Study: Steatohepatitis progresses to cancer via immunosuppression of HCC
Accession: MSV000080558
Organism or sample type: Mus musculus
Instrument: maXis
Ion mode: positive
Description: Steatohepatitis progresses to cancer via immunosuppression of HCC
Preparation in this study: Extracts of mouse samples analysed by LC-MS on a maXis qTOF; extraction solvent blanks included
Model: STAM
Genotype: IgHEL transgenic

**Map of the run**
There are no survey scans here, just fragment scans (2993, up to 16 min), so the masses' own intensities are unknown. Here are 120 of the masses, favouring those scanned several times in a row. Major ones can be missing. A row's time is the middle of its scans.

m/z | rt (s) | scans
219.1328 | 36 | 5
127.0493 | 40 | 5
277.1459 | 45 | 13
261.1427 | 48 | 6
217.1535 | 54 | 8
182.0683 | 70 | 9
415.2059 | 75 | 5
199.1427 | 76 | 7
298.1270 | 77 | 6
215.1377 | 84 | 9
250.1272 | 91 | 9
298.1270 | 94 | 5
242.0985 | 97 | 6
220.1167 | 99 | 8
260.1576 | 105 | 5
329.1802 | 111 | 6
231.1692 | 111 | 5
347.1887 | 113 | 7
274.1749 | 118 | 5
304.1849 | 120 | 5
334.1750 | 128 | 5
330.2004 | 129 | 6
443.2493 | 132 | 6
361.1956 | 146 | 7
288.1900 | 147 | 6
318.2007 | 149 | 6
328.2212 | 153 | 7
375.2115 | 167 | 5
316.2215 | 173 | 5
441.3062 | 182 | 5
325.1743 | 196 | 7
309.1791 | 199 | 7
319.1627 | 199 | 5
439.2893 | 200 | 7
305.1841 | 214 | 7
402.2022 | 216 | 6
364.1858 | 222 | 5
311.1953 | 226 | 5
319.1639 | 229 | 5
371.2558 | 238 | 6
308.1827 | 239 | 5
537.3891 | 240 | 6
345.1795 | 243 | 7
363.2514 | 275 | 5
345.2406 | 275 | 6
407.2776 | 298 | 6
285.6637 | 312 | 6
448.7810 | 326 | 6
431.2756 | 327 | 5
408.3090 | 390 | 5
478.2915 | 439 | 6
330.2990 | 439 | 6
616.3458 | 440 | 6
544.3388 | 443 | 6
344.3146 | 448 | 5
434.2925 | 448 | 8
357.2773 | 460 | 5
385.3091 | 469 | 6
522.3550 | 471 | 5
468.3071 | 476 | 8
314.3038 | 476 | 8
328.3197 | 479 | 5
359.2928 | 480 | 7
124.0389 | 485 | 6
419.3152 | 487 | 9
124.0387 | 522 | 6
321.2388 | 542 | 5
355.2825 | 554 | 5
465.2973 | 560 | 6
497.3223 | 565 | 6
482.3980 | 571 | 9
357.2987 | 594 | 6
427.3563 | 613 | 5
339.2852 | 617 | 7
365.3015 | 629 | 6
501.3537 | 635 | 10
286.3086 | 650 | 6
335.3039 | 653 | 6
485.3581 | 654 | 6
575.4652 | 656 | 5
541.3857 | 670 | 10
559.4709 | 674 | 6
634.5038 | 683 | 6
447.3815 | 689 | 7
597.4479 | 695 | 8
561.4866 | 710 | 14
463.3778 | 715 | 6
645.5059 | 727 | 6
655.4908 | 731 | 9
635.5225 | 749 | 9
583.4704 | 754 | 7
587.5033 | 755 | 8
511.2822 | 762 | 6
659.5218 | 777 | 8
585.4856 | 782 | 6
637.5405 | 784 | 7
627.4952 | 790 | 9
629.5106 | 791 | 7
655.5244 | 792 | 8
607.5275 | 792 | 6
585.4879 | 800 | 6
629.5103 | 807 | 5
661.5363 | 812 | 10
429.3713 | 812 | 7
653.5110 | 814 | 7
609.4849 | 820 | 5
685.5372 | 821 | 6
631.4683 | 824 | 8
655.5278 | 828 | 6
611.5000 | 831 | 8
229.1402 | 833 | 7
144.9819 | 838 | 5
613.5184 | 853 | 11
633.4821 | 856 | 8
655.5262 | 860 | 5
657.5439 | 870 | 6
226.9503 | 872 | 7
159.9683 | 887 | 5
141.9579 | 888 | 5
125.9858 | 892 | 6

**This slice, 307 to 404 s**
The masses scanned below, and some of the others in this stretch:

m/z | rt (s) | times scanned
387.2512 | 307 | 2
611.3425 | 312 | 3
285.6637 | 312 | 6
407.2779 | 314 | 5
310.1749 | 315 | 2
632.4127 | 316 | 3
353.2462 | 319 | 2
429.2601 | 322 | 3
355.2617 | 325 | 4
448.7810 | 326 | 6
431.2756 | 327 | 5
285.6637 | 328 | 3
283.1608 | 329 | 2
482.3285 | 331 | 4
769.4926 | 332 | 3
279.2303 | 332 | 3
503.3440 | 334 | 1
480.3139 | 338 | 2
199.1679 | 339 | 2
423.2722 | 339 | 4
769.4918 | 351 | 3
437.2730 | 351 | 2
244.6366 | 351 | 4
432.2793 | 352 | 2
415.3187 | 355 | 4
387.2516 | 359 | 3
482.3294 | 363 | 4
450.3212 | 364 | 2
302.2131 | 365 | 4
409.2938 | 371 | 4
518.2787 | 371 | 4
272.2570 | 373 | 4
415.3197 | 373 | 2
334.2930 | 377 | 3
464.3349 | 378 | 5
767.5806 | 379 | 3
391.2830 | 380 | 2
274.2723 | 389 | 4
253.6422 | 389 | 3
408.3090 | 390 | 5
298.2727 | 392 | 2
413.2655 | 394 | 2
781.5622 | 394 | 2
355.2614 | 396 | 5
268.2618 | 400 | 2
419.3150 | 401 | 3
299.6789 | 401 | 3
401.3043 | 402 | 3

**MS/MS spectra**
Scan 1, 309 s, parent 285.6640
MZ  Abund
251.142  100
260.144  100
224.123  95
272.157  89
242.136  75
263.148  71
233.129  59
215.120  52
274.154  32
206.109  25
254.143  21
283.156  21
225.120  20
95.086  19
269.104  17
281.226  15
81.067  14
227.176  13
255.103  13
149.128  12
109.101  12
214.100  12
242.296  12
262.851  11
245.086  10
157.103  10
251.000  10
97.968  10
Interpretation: Unassigned.

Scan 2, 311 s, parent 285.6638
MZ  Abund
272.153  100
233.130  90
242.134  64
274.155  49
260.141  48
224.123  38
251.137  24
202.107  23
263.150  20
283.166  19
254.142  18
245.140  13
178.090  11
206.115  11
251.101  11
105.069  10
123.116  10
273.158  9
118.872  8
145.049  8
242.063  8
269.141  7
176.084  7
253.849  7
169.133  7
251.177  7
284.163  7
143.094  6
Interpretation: No annotation.

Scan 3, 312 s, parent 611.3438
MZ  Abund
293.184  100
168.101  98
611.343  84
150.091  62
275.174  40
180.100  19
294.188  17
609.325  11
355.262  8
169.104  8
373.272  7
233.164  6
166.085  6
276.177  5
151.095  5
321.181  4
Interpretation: Likely formula C33H46N4O7 ([M+H]+, ion C33H47N4O7+). Likely class: Tetrapyrroles and derivatives.

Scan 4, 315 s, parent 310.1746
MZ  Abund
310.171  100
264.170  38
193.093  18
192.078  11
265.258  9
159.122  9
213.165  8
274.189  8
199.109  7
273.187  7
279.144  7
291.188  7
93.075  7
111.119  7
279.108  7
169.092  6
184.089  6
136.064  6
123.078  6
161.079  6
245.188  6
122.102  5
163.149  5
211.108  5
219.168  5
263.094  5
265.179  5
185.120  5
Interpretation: Precursor loses CH2O2 to 264.170.

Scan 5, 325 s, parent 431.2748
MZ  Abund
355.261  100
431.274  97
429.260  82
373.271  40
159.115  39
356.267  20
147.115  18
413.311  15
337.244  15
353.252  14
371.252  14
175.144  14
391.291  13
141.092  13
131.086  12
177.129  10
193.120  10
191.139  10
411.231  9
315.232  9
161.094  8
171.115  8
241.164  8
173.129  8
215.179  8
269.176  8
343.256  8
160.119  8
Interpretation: The ion is C24H40NaO5+.

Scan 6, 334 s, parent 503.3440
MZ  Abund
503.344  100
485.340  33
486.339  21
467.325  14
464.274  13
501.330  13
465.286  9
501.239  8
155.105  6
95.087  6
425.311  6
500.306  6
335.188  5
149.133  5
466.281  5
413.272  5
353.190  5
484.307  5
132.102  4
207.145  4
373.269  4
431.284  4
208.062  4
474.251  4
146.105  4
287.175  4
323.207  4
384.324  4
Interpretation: Precursor loses 2 H2O to 467.325. Low-mass fragments fit 149.133 C11H17+.

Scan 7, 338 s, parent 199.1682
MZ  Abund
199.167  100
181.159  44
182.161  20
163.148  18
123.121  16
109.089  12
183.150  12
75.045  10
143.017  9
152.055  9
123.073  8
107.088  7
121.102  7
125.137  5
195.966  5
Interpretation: Likely formula C12H22O2 ([M+H]+, ion C12H23O2+).

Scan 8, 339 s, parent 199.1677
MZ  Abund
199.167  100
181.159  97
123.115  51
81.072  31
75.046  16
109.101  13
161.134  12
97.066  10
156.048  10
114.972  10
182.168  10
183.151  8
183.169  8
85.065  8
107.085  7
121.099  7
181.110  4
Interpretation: Likely formula C12H22O2 ([M+H]+, ion C12H23O2+).

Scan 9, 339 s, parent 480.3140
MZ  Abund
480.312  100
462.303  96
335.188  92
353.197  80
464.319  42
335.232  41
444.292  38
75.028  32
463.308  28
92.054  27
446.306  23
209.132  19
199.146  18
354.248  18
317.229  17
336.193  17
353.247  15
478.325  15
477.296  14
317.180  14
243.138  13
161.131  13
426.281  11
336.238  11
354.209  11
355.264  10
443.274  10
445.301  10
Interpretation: [M+H]+ of C27H45NO4S; a weak lead is CSCCNC(=O)CCC(C)C1CCC2C3C(=O)CC4CC(O)CCC4(C)C3CC(O)C12C or something close to it. Likely class: Steroids and steroid derivatives.
Ranked candidates for C27H45NO4S [M+H]+: 0.42 CSCCNC(=O)CCC(C)C1CCC2C3C(=O)CC4CC(O)CCC4(C)C3CC(O)C12C; 0.58 something else

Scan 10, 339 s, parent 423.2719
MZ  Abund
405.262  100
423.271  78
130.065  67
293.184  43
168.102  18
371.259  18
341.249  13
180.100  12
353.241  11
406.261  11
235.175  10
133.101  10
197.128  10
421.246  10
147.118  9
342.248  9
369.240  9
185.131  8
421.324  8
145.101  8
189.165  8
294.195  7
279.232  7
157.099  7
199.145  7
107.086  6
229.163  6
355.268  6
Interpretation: The ion is C24H39O6+. This scan alone may not settle the call.

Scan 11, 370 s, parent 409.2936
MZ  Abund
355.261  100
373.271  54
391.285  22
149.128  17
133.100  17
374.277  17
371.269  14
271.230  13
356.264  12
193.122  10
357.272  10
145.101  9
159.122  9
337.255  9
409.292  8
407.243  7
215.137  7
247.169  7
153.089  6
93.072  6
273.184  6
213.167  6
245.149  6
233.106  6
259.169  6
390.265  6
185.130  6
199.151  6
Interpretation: The ion is C24H41O5+. Likely class: Steroids and steroid derivatives.

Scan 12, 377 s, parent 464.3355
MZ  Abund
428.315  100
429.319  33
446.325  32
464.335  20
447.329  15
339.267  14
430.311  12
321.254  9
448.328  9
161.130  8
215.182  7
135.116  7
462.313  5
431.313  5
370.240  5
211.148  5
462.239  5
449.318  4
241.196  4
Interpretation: Likely formula C27H45NO5 ([M+H]+, ion C27H46NO5+). Likely class: Steroids and steroid derivatives.

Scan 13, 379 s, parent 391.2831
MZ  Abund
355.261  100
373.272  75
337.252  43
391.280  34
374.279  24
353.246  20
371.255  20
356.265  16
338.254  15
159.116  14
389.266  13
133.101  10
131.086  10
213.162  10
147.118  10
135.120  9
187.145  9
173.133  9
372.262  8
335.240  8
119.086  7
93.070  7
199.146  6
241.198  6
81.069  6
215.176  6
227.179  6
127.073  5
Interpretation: The ion is C24H39O4+. Likely class: Steroids and steroid derivatives.

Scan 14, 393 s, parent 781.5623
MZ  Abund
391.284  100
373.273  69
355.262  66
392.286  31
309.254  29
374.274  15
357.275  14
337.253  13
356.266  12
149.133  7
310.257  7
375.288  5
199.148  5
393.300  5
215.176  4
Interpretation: The ion is C48H77O8+. Likely class: Steroids and steroid derivatives.

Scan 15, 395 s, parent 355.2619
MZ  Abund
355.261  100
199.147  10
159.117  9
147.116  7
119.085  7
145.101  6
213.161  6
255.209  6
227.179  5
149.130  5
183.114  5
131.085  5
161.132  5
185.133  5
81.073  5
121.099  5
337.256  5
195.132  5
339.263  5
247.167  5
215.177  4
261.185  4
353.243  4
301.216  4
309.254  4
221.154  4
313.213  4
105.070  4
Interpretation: The ion is C24H35O2+. Likely class: Steroids and steroid derivatives.
Ranked candidates for C24H38O4 [M+H-2H2O]+: 0.20 Apocholic acid, CC(CCC(=O)O)C1CCC2=C3CCC4CC(O)CCC4(C)C3CC(O)C21C; 0.12 3a,7k-chenodeoxy-cholic-acid, CC(CCC(=O)O)C1CCC2C3C(=O)CC4CC(O)CCC4(C)C3CCC12C; 0.08 CC(CCC(=O)O)C1CCC2C3CC(=O)C4CC(O)CCC4(C)C3CCC12C; 0.60 something else

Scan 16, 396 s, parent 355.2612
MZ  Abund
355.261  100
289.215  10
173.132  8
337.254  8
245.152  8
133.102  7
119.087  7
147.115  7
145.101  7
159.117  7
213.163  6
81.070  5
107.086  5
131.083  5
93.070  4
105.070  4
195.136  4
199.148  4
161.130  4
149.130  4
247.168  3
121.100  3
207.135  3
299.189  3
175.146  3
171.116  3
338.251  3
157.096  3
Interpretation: The ion is C24H35O2+. Likely class: Steroids and steroid derivatives.

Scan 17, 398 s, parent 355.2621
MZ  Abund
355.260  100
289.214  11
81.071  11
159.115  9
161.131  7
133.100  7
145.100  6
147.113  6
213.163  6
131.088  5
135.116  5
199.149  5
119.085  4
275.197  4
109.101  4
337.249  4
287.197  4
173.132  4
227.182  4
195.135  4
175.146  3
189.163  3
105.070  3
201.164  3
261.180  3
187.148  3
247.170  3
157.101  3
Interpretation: The ion is C24H35O2+.
Ranked candidates for C24H38O4 [M+H-2H2O]+: 0.05 CC(CCC(=O)O)C1CCC2C3CC(=O)C4CC(O)CCC4(C)C3CCC12C; 0.05 3beta,7beta-Dihydroxychol-5-en-24-oic Acid, CC(CCC(=O)O)C1CCC2C3C(O)C=C4CC(O)CCC4(C)C3CCC12C; 0.90 something else

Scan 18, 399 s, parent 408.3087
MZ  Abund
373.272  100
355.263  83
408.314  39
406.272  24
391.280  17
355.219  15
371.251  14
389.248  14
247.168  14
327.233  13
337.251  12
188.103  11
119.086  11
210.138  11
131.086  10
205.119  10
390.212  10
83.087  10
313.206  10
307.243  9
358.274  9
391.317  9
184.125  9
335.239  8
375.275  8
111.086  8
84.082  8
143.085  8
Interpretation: The ion is C24H42NO4+. Likely class: Steroids and steroid derivatives.
Ranked candidates for C24H38O4 [M+NH4]+: 0.14 CC(CCC(=O)O)C1CCC2C3CC(=O)C4CC(O)CCC4(C)C3CCC12C; 0.09 3a,7k-chenodeoxy-cholic-acid, CC(CCC(=O)O)C1CCC2C3C(=O)CC4CC(O)CCC4(C)C3CCC12C; 0.77 something else

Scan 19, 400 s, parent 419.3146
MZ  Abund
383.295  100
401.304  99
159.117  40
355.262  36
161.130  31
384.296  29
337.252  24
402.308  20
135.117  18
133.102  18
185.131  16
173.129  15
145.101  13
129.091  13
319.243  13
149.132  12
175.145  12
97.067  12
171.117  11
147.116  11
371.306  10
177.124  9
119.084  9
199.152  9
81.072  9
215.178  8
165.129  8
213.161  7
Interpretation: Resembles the [M+H]+ spectrum of a known compound (COC(=O)CCC(C)C1CCC2C3CC(=O)C4CC(O)CCC4(C)C3CCC12C, m/z 405.2999); the precursor differs by +CH2. 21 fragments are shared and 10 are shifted. Likely C26H42O4, observed as [M+H]+. The formula is firmer than the structure.

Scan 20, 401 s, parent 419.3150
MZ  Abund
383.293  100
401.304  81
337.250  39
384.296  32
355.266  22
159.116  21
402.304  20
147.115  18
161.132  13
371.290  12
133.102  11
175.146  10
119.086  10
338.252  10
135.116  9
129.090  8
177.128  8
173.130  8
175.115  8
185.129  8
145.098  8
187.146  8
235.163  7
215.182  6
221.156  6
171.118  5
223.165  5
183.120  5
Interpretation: Likely formula C26H42O4 ([M+H]+, ion C26H43O4+). Likely class: Steroids and steroid derivatives.

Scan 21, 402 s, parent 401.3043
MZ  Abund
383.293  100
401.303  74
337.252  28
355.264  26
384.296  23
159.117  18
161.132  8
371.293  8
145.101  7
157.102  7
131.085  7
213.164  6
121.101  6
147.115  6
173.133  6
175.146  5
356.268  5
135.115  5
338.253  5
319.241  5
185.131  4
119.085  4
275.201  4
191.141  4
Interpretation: Appears at about the same time as scan 19, and together they fit one molecule, C26H42O4, as [M+H]+ there and [M+H-H2O]+ here. That would make the ion C26H41O3+.

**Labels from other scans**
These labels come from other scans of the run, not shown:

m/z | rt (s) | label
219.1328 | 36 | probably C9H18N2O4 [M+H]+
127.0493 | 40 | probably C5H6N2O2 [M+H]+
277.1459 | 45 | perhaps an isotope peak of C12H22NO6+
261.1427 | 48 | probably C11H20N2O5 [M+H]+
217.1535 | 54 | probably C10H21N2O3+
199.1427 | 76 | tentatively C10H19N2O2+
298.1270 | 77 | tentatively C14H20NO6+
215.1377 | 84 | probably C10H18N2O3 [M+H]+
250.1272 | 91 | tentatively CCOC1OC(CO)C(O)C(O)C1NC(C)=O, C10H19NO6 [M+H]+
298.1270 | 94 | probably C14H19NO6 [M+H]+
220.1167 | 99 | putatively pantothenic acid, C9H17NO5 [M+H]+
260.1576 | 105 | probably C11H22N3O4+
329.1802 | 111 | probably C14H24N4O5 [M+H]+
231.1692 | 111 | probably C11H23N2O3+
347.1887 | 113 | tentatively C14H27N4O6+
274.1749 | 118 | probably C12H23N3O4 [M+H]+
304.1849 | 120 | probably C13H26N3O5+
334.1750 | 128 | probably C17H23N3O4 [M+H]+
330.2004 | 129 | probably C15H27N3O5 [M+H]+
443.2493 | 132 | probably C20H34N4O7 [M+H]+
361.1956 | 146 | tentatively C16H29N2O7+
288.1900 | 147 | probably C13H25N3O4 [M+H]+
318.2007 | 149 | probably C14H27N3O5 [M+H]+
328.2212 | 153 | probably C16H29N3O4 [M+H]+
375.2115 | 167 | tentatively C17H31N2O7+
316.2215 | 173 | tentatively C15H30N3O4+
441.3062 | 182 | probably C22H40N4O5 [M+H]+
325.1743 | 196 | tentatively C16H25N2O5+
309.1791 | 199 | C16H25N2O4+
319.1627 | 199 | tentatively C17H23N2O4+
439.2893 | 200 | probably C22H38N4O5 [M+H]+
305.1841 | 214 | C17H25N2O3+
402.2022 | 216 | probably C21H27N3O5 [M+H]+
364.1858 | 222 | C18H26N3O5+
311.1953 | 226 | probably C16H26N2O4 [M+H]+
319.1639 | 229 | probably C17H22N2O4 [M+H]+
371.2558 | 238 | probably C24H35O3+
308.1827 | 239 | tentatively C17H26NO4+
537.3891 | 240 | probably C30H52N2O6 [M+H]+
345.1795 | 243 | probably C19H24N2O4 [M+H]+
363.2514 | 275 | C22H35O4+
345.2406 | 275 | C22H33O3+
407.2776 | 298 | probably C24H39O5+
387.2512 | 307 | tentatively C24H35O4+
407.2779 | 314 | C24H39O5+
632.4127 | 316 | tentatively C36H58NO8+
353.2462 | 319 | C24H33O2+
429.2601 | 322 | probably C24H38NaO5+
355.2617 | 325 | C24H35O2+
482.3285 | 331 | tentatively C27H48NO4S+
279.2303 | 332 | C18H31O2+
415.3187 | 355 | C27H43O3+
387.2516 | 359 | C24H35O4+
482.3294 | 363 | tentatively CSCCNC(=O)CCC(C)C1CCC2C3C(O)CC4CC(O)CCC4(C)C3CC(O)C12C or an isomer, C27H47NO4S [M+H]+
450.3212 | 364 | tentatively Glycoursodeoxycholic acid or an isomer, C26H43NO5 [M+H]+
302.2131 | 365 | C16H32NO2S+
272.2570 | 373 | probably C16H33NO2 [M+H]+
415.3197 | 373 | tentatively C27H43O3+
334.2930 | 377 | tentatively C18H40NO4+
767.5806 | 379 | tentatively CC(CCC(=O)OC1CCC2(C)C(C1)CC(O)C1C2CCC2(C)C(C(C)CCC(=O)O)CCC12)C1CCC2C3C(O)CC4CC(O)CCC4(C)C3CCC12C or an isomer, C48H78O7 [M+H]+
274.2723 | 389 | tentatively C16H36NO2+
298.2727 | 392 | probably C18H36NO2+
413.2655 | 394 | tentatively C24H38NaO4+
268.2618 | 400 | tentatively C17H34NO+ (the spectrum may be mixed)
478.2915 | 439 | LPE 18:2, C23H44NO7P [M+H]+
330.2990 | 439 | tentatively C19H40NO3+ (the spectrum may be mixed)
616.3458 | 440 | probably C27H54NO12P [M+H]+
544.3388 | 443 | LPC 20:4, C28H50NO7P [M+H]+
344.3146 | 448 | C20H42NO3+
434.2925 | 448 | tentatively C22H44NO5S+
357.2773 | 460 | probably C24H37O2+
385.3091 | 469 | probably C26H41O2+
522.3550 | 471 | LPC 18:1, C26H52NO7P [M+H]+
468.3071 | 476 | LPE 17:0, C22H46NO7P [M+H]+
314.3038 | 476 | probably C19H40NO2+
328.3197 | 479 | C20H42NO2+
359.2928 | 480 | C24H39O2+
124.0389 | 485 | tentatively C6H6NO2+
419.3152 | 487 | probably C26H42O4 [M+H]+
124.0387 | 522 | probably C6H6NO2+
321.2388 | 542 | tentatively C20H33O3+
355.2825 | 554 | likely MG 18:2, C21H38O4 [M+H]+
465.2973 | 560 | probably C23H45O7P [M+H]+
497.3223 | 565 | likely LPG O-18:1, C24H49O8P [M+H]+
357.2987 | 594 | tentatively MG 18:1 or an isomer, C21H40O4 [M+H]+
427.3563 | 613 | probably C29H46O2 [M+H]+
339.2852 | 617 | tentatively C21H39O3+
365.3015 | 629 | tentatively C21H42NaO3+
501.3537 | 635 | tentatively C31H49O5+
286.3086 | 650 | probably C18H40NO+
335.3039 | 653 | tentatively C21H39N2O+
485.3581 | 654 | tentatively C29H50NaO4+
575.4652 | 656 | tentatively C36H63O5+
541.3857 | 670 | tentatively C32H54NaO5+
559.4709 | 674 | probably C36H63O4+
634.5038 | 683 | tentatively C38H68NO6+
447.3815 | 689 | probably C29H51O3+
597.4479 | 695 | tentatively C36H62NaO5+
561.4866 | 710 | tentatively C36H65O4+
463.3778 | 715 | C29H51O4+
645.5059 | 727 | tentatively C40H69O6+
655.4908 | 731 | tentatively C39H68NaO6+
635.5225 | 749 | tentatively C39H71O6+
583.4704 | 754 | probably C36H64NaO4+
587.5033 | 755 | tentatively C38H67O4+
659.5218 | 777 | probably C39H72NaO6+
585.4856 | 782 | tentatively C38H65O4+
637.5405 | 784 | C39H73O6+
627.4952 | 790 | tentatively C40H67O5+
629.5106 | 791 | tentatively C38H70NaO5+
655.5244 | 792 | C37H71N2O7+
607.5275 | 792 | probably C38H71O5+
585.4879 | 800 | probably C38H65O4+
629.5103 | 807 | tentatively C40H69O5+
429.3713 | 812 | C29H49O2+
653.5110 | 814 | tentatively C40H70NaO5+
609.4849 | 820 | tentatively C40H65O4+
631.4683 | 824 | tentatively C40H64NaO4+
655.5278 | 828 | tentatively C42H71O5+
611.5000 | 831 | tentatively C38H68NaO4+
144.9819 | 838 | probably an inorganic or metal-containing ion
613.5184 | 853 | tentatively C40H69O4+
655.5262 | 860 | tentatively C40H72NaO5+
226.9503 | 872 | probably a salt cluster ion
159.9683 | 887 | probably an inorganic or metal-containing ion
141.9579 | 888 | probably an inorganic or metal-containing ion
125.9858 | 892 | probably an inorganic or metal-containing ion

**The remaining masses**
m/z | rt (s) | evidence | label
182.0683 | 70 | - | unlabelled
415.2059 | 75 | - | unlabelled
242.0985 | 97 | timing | probably [M+Na]+ of the molecule that gives 220.1167 (putatively pantothenic acid)
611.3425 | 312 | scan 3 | probably C33H46N4O7 [M+H]+
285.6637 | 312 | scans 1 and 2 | unlabelled
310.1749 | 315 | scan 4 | unlabelled
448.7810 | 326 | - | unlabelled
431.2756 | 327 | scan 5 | C24H40NaO5+
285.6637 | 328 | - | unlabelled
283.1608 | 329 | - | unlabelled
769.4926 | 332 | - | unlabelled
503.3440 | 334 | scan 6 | unlabelled
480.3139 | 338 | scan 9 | tentatively CSCCNC(=O)CCC(C)C1CCC2C3C(=O)CC4CC(O)CCC4(C)C3CC(O)C12C or an isomer, C27H45NO4S [M+H]+
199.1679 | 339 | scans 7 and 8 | probably C12H22O2 [M+H]+
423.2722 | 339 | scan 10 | probably C24H39O6+
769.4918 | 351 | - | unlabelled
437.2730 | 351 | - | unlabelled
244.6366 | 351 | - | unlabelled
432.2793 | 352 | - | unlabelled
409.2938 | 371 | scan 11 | C24H41O5+
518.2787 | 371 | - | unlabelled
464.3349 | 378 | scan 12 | probably C27H45NO5 [M+H]+
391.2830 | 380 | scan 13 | C24H39O4+
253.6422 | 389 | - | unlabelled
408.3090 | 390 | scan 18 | C24H42NO4+
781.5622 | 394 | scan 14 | C48H77O8+
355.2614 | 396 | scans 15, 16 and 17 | C24H35O2+
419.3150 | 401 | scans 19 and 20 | probably C26H42O4 [M+H]+
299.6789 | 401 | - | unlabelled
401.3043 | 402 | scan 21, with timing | probably [M+H-H2O]+ of the molecule that gives 419.3150 (C26H42O4)
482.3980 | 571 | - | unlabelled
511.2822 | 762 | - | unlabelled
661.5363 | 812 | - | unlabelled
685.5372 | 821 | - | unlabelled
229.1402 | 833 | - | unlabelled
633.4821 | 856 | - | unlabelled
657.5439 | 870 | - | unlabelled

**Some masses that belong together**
- At 99 s, 2 masses probably come from one molecule, putatively pantothenic acid (C9H17NO5): 220.1167 [M+H]+ and 242.0985 [M+Na]+.
- At 401 s, 2 masses probably come from one molecule, C26H42O4: 419.3150 [M+H]+ and 401.3043 [M+H-H2O]+.